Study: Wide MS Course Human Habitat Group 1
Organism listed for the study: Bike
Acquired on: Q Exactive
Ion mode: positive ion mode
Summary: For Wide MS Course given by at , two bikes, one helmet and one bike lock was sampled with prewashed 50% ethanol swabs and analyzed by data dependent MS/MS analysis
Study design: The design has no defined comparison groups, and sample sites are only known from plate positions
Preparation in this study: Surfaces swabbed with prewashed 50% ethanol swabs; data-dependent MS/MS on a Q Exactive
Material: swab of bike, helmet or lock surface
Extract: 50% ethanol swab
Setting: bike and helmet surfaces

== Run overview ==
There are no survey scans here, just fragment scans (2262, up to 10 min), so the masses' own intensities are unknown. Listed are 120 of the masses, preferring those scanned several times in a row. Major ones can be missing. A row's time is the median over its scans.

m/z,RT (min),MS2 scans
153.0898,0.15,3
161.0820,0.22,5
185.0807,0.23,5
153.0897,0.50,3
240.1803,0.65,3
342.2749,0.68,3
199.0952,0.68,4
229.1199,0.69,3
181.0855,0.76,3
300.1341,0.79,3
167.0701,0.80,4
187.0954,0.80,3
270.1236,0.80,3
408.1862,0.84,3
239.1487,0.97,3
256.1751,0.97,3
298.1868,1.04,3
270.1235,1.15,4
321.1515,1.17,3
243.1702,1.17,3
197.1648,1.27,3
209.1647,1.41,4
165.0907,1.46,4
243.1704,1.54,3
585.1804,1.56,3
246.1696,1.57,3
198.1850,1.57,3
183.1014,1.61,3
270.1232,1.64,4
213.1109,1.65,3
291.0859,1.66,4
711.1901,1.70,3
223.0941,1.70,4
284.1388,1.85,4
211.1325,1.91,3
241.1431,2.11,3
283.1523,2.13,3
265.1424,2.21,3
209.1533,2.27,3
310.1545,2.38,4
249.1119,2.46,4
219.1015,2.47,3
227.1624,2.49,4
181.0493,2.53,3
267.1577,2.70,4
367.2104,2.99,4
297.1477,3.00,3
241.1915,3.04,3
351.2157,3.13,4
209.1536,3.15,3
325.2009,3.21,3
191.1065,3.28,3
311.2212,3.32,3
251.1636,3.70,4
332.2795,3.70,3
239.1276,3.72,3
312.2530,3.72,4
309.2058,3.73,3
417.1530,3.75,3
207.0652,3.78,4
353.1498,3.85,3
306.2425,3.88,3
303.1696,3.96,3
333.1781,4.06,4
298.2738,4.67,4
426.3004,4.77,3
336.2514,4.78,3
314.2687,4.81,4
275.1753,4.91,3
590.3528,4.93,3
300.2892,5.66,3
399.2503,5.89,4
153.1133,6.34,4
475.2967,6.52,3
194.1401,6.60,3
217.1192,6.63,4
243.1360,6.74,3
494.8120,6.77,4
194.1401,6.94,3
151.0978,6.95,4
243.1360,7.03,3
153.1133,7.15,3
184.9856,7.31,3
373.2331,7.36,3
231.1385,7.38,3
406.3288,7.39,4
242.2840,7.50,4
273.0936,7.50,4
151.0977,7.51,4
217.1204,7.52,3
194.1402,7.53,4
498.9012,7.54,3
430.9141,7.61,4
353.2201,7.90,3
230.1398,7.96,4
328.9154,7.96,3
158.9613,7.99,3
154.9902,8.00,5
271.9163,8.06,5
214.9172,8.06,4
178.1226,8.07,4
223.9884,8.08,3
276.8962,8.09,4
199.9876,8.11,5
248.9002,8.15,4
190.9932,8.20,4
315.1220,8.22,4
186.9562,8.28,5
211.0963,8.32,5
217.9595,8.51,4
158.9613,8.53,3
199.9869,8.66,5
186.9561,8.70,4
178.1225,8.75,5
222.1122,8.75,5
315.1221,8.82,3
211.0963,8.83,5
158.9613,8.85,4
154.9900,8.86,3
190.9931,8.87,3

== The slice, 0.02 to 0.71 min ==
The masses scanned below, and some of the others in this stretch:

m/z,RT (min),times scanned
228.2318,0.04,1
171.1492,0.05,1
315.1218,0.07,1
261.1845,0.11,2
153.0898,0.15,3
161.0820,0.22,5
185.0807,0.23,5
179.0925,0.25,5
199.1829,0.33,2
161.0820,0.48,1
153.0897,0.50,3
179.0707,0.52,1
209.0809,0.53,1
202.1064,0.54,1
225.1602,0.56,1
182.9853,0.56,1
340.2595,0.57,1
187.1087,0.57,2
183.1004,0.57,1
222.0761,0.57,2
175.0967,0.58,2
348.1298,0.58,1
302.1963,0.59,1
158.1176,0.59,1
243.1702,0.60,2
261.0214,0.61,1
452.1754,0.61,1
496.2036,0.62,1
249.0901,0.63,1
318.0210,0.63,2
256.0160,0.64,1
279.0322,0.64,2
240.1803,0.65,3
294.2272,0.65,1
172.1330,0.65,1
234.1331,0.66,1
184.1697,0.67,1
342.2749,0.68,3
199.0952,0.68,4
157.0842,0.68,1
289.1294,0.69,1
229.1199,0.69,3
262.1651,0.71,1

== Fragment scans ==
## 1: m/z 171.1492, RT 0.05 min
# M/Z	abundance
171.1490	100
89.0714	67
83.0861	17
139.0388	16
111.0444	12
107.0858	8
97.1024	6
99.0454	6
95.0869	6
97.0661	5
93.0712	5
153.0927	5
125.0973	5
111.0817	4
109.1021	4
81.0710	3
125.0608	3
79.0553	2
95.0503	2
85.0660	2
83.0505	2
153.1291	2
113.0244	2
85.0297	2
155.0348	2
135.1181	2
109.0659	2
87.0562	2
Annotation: C9H19N2O+; most likely C9H18N2O as [M+H]+. No structure assigned. Estimated probability 0.90.
Assigned peaks: 171.1490 C9H19N2O+ (precursor) | 109.1021 C8H13+ | 107.0858 C8H11+ | 89.0714 C3H9N2O+ | 83.0861 C6H11+
Chance of each structure for C9H18N2O [M+H]+: 3-Cyclohexyl-1,1-dimethylurea, CN(C)C(=O)NC1CCCCC1, p=25% | 1-Cyclohexyl-3-ethylurea, CCNC(=O)NC1CCCCC1, p=5% | not listed, p=70%

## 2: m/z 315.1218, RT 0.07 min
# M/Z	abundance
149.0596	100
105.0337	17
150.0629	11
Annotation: [M+H]+ of C18H18O5; probably Diethylene glycol dibenzoate, O=C(OCCOCCOC(=O)c1ccccc1)c1ccccc1 or a near isomer. Estimated probability 0.89.
Assigned peaks: 149.0596 C9H9O2+ | 105.0337 C7H5O+
Chance of each structure for C18H18O5 [M+H]+: Diethylene glycol dibenzoate, O=C(OCCOCCOC(=O)c1ccccc1)c1ccccc1, p=42% | not listed, p=58%

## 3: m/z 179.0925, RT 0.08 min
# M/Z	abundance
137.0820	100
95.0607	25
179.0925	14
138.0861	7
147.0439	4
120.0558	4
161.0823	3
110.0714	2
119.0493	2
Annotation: Ion formula C8H11N4O+; adduct and structure open. Estimated probability 1.00.
Assigned peaks: 179.0925 C8H11N4O+ (precursor) | 137.0820 C6H9N4+ | 95.0607 C5H7N2+

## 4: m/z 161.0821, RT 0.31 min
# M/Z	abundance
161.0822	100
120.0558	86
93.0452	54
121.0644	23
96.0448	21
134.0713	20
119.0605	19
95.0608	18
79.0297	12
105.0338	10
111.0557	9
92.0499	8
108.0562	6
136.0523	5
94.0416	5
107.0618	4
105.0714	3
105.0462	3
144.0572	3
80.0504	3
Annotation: Ion formula C8H9N4+; adduct and structure open. Estimated probability 0.97.
Assigned peaks: 161.0822 C8H9N4+ (precursor) | 134.0713 C7H8N3+ | 121.0644 C6H7N3+• | 120.0558 C6H6N3+ | 119.0605 C7H7N2+ | 108.0562 C5H6N3+ | 95.0608 C5H7N2+ | 93.0452 C5H5N2+ | 92.0499 C6H6N+ | 79.0297 C4H3N2+

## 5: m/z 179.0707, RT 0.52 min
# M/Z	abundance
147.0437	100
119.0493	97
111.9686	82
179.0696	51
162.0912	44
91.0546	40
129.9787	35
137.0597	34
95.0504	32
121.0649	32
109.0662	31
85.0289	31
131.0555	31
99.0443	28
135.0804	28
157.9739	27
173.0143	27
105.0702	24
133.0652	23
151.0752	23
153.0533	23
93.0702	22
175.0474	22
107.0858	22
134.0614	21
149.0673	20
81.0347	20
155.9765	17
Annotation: C10H11O3+; most likely C10H10O3 as [M+H]+. No structure assigned.

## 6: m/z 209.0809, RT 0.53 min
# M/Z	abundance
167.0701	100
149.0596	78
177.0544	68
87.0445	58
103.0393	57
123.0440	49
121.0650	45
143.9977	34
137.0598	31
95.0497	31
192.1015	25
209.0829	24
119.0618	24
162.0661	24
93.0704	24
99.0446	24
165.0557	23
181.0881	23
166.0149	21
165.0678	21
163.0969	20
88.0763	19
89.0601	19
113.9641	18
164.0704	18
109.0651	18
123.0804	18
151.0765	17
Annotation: Ion formula C11H13O4+; adduct and structure open. Estimated probability 0.98.
Assigned peaks: 209.0829 C11H13O4+ (precursor) | 177.0544 C10H9O3+ | 167.0701 C9H11O3+ | 149.0596 C9H9O2+ | 137.0598 C8H9O2+ | 123.0804 C8H11O+ | 123.0440 C7H7O2+ | 121.0650 C8H9O+ | 109.0651 C7H9O+ | 103.0393 C4H7O3+ | 99.0446 C5H7O2+ | 95.0497 C6H7O+ | 93.0704 C7H9+ | 89.0601 C4H9O2+ | 87.0445 C4H7O2+

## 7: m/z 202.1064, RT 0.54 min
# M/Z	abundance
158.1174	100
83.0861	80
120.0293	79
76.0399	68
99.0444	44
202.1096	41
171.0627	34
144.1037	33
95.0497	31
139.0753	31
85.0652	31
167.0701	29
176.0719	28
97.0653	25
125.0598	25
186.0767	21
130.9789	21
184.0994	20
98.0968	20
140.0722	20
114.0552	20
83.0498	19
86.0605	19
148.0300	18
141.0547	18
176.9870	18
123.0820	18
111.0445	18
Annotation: Ion formula probably C9H16NO4+. This scan alone may not settle the call. Estimated probability 0.81.
Assigned peaks: 202.1096 C9H16NO4+ (precursor) | 186.0767 C8H12NO4+ | 167.0701 C9H11O3+ | 158.1174 C8H16NO2+ | 141.0547 C7H9O3+ | 139.0753 C8H11O2+ | 125.0598 C7H9O2+ | 120.0293 C3H6NO4+ | 114.0552 C5H8NO2+ | 111.0445 C6H7O2+ | 99.0444 C5H7O2+ | 98.0968 C6H12N+ | 97.0653 C6H9O+ | 95.0497 C6H7O+ | 86.0605 C4H8NO+ | 85.0652 C5H9O+ | 83.0861 C6H11+ | 83.0498 C5H7O+ | 76.0399 C2H6NO2+
Chance of each structure for C9H15NO4 [M+H]+: 4-(4-oxopentanoylamino)butanoic acid, CC(=O)CCC(=O)NCCCC(=O)O, p=38% | not listed, p=62%

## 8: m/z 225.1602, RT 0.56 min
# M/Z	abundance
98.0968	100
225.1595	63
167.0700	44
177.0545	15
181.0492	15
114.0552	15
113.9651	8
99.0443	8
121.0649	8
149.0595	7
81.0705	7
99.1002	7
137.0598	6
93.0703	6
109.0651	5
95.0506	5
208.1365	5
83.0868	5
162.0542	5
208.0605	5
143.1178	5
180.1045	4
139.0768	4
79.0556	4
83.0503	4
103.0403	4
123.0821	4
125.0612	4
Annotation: Ion formula probably C12H21N2O2+. This scan alone may not settle the call. Estimated probability 0.78.
Assigned peaks: 225.1595 C12H21N2O2+ (precursor) | 143.1178 C7H15N2O+ | 137.0598 C8H9O2+ | 121.0649 C8H9O+ | 114.0552 C5H8NO2+ | 109.0651 C7H9O+ | 99.0443 C5H7O2+ | 98.0968 C6H12N+ | 93.0703 C7H9+ | 81.0705 C6H9+

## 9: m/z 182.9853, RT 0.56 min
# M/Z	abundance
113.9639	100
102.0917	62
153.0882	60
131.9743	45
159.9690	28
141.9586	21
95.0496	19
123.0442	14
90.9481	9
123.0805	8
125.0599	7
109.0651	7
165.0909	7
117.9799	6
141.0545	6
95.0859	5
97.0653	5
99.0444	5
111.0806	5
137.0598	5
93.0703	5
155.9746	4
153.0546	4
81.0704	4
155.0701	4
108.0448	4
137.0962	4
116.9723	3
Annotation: Likely iron adduct ion: FeC5H7N2O2+. Estimated probability 0.70.

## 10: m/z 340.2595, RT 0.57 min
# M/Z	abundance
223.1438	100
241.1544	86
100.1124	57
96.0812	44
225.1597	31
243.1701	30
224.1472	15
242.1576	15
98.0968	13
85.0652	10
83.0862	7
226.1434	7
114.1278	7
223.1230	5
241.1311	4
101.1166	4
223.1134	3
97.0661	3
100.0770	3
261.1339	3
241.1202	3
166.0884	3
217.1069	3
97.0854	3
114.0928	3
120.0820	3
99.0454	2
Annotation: C18H34N3O3+; most likely C18H33N3O3 as [M+H]+. No structure assigned. Estimated probability 0.84.
Assigned peaks: 243.1701 C12H23N2O3+ | 241.1544 C12H21N2O3+ | 226.1434 C12H20NO3+ | 225.1597 C12H21N2O2+ | 223.1438 C12H19N2O2+ | 114.1278 C7H16N+ | 100.1124 C6H14N+ | 98.0968 C6H12N+ | 96.0812 C6H10N+ | 85.0652 C5H9O+ | 83.0862 C6H11+
Chance of each structure for C18H33N3O3 [M+H]+: O=C1CCCCCNC(=O)CCCCC(=O)NCCCCCCN1 (in silico), p=8% | CC1CCN(CC2OCC(NC(=O)NC3CCCCC3)C2O)CC1 (in silico), p=5% | not listed, p=87%

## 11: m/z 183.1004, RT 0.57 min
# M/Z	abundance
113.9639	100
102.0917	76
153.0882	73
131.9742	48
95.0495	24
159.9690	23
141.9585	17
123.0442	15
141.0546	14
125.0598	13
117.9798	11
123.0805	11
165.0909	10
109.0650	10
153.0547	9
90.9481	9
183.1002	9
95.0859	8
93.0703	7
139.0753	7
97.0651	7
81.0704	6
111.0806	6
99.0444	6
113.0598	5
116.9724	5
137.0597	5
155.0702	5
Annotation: C6H11N6O+; most likely C6H10N6O as [M+H]+. No structure assigned. Much of the strong signal is not assigned to this ion.

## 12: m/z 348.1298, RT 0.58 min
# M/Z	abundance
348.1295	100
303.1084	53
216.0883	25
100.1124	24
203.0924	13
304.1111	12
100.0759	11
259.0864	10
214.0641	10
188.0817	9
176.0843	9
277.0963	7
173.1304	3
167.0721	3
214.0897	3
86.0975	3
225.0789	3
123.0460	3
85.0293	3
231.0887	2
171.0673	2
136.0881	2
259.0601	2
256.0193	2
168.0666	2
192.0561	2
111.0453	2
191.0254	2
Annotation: [M+H]+ of C15H17N5O5; probably Kinetin Riboside, OCC1OC(n2cnc3c(NCc4ccco4)ncnc32)C(O)C1O or a near isomer. Estimated probability 0.88.
Assigned peaks: 348.1295 C15H18N5O5+ (precursor) | 303.1084 C14H15N4O4+ | 277.0963 C15H11N5O+• | 259.0864 C15H9N5+• | 216.0883 C10H10N5O+ | 203.0924 C10H11N4O+ | 188.0817 C10H10N3O+ | 171.0673 C9H7N4+ | 100.0759 C5H10NO+ | 85.0293 C4H5O2+
Chance of each structure for C15H17N5O5 [M+H]+: Kinetin Riboside, OCC1OC(n2cnc3c(NCc4ccco4)ncnc32)C(O)C1O, p=47% | CC#Cc1nc(N)c2c(C(N)=O)cn(C3OC(CO)C(O)C3O)c2n1, p=6% | not listed, p=47%

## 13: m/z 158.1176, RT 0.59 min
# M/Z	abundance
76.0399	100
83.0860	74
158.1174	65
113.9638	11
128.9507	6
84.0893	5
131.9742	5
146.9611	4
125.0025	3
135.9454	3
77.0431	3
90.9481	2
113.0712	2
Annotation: C8H16NO2+; most likely C8H15NO2 as [M+H]+. No structure assigned. Estimated probability 0.91. Class: Carboxylic acids and derivatives.
Assigned peaks: 158.1174 C8H16NO2+ (precursor) | 83.0860 C6H11+ | 76.0399 C2H6NO2+
Chance of each structure for C8H15NO2 [M+H]+: N-cyclohexylglycine, O=C(O)CNC1CCCCC1, p=37% | not listed, p=63%

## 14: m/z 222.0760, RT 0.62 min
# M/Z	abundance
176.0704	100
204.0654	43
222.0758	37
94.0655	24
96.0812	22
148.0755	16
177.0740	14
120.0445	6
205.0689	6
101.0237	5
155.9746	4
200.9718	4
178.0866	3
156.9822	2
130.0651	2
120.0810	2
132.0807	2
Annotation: C11H12NO4+; most likely C11H11NO4 as [M+H]+. No structure assigned. Estimated probability 0.98. Class: Benzene and substituted derivatives.
Assigned peaks: 222.0758 C11H12NO4+ (precursor) | 204.0654 C11H10NO3+ | 176.0704 C10H10NO2+ | 148.0755 C9H10NO+ | 120.0445 C7H6NO+ | 101.0237 C4H5O3+ | 94.0655 C6H8N+
Chance of each structure for C11H11NO4 [M+H]+: 5-anilino-2,5-dioxopentanoic acid, O=C(CCC(=O)C(=O)O)Nc1ccccc1, p=18% | not listed, p=82%

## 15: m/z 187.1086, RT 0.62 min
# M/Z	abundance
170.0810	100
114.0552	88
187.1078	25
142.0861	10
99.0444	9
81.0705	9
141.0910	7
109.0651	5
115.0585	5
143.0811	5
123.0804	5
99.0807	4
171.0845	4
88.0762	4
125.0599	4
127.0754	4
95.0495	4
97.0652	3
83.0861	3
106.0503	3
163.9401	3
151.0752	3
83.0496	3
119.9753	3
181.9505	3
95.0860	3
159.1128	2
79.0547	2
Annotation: C8H15N2O3+; most likely C8H14N2O3 as [M+H]+. No structure assigned. Estimated probability 0.89.
Assigned peaks: 187.1078 C8H15N2O3+ (precursor) | 170.0810 C8H12NO3+ | 143.0811 C6H11N2O2+ | 142.0861 C7H12NO2+ | 114.0552 C5H8NO2+ | 109.0651 C7H9O+ | 99.0807 C6H11O+ | 99.0444 C5H7O2+ | 88.0762 C4H10NO+ | 81.0705 C6H9+

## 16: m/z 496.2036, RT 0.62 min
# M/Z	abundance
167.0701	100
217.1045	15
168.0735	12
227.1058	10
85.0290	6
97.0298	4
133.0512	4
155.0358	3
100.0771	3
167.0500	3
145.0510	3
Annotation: C20H34NO13+; most likely C20H30O13 as [M+NH4]+. No structure assigned. Estimated probability 0.96.
Assigned peaks: 227.1058 C15H15O2+ | 167.0701 C9H11O3+ | 85.0290 C4H5O2+

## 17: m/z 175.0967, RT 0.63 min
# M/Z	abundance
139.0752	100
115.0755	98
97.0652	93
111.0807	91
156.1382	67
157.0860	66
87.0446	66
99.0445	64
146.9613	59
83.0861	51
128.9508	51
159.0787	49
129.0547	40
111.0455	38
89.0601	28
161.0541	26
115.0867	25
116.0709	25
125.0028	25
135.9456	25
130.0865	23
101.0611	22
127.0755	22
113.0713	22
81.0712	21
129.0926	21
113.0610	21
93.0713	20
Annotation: Ion formula C8H15O4+; adduct and structure open.

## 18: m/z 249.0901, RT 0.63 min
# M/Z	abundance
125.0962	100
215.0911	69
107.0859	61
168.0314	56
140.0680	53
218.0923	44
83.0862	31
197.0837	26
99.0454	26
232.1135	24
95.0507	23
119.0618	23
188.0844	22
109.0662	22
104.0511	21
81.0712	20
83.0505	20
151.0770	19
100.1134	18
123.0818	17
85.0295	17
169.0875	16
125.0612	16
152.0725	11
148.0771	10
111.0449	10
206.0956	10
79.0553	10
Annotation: By mass alone: 125.0962 C8H13O+, 107.0859 C8H11+, 83.0862 C6H11+. No confident formula. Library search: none.

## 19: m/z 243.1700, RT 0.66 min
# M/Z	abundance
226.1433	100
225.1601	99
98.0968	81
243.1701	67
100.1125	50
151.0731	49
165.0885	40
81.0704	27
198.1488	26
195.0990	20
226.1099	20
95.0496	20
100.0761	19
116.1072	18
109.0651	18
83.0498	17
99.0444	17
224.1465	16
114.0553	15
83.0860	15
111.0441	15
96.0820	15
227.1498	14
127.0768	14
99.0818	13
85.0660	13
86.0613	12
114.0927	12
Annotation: C12H23N2O3+; most likely C12H22N2O3 as [M+H]+. No structure assigned. Estimated probability 0.84.
Assigned peaks: 243.1701 C12H23N2O3+ (precursor) | 226.1433 C12H20NO3+ | 225.1601 C12H21N2O2+ | 198.1488 C11H20NO2+ | 116.1072 C6H14NO+ | 114.0553 C5H8NO2+ | 111.0441 C6H7O2+ | 109.0651 C7H9O+ | 100.1125 C6H14N+ | 100.0761 C5H10NO+ | 99.0444 C5H7O2+ | 98.0968 C6H12N+ | 95.0496 C6H7O+ | 83.0860 C6H11+ | 83.0498 C5H7O+ | 81.0704 C6H9+

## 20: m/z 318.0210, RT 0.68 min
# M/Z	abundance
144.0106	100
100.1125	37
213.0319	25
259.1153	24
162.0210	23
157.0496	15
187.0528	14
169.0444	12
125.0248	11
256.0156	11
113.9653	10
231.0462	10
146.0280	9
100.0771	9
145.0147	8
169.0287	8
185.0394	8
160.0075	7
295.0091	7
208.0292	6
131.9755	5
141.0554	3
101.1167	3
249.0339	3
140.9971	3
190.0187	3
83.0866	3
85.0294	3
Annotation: By mass alone: 100.1125 C6H14N+. No confident formula. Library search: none.

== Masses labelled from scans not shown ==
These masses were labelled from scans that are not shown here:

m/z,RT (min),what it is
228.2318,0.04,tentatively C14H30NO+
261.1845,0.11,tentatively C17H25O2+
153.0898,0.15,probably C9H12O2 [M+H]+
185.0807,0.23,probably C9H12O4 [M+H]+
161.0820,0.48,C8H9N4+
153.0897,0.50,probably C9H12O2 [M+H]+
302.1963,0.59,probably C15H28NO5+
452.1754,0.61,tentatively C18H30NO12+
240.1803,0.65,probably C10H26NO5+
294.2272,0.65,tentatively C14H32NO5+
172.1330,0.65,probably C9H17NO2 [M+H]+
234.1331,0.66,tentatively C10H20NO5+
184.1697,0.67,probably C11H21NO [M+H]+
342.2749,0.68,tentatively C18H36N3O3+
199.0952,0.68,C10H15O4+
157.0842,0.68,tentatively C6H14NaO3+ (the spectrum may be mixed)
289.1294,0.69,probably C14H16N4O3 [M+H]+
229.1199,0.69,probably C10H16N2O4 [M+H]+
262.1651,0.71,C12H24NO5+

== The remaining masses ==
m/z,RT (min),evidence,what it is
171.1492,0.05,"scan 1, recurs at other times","probably C9H18N2O [M+H]+ (perhaps background, or a peak's tail)"
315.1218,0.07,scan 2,"likely Diethylene glycol dibenzoate or an isomer, C18H18O5 [M+H]+, usually a lab contaminant"
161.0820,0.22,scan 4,C8H9N4+
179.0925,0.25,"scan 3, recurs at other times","C8H11N4O+ (perhaps background, or a peak's tail)"
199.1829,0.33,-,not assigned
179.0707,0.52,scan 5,probably C10H10O3 [M+H]+
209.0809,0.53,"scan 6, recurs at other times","C11H13O4+ (perhaps background, or a peak's tail)"
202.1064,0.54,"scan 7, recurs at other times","tentatively C9H16NO4+ (perhaps background, or a peak's tail)"
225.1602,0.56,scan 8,tentatively C12H21N2O2+
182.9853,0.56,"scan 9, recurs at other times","probably an iron adduct ion (perhaps background, or a peak's tail)"
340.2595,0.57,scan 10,probably C18H33N3O3 [M+H]+
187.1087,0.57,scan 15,probably C8H14N2O3 [M+H]+
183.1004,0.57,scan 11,probably C6H10N6O [M+H]+ (the spectrum may be mixed)
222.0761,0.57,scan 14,probably C11H11NO4 [M+H]+
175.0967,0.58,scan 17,probably C8H15O4+
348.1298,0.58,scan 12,"likely Kinetin Riboside or an isomer, C15H17N5O5 [M+H]+"
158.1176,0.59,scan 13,probably C8H15NO2 [M+H]+
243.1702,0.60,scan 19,probably C12H22N2O3 [M+H]+
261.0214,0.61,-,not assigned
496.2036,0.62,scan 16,probably C20H30O13 [M+NH4]+
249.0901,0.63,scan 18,not assigned
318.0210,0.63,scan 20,not assigned
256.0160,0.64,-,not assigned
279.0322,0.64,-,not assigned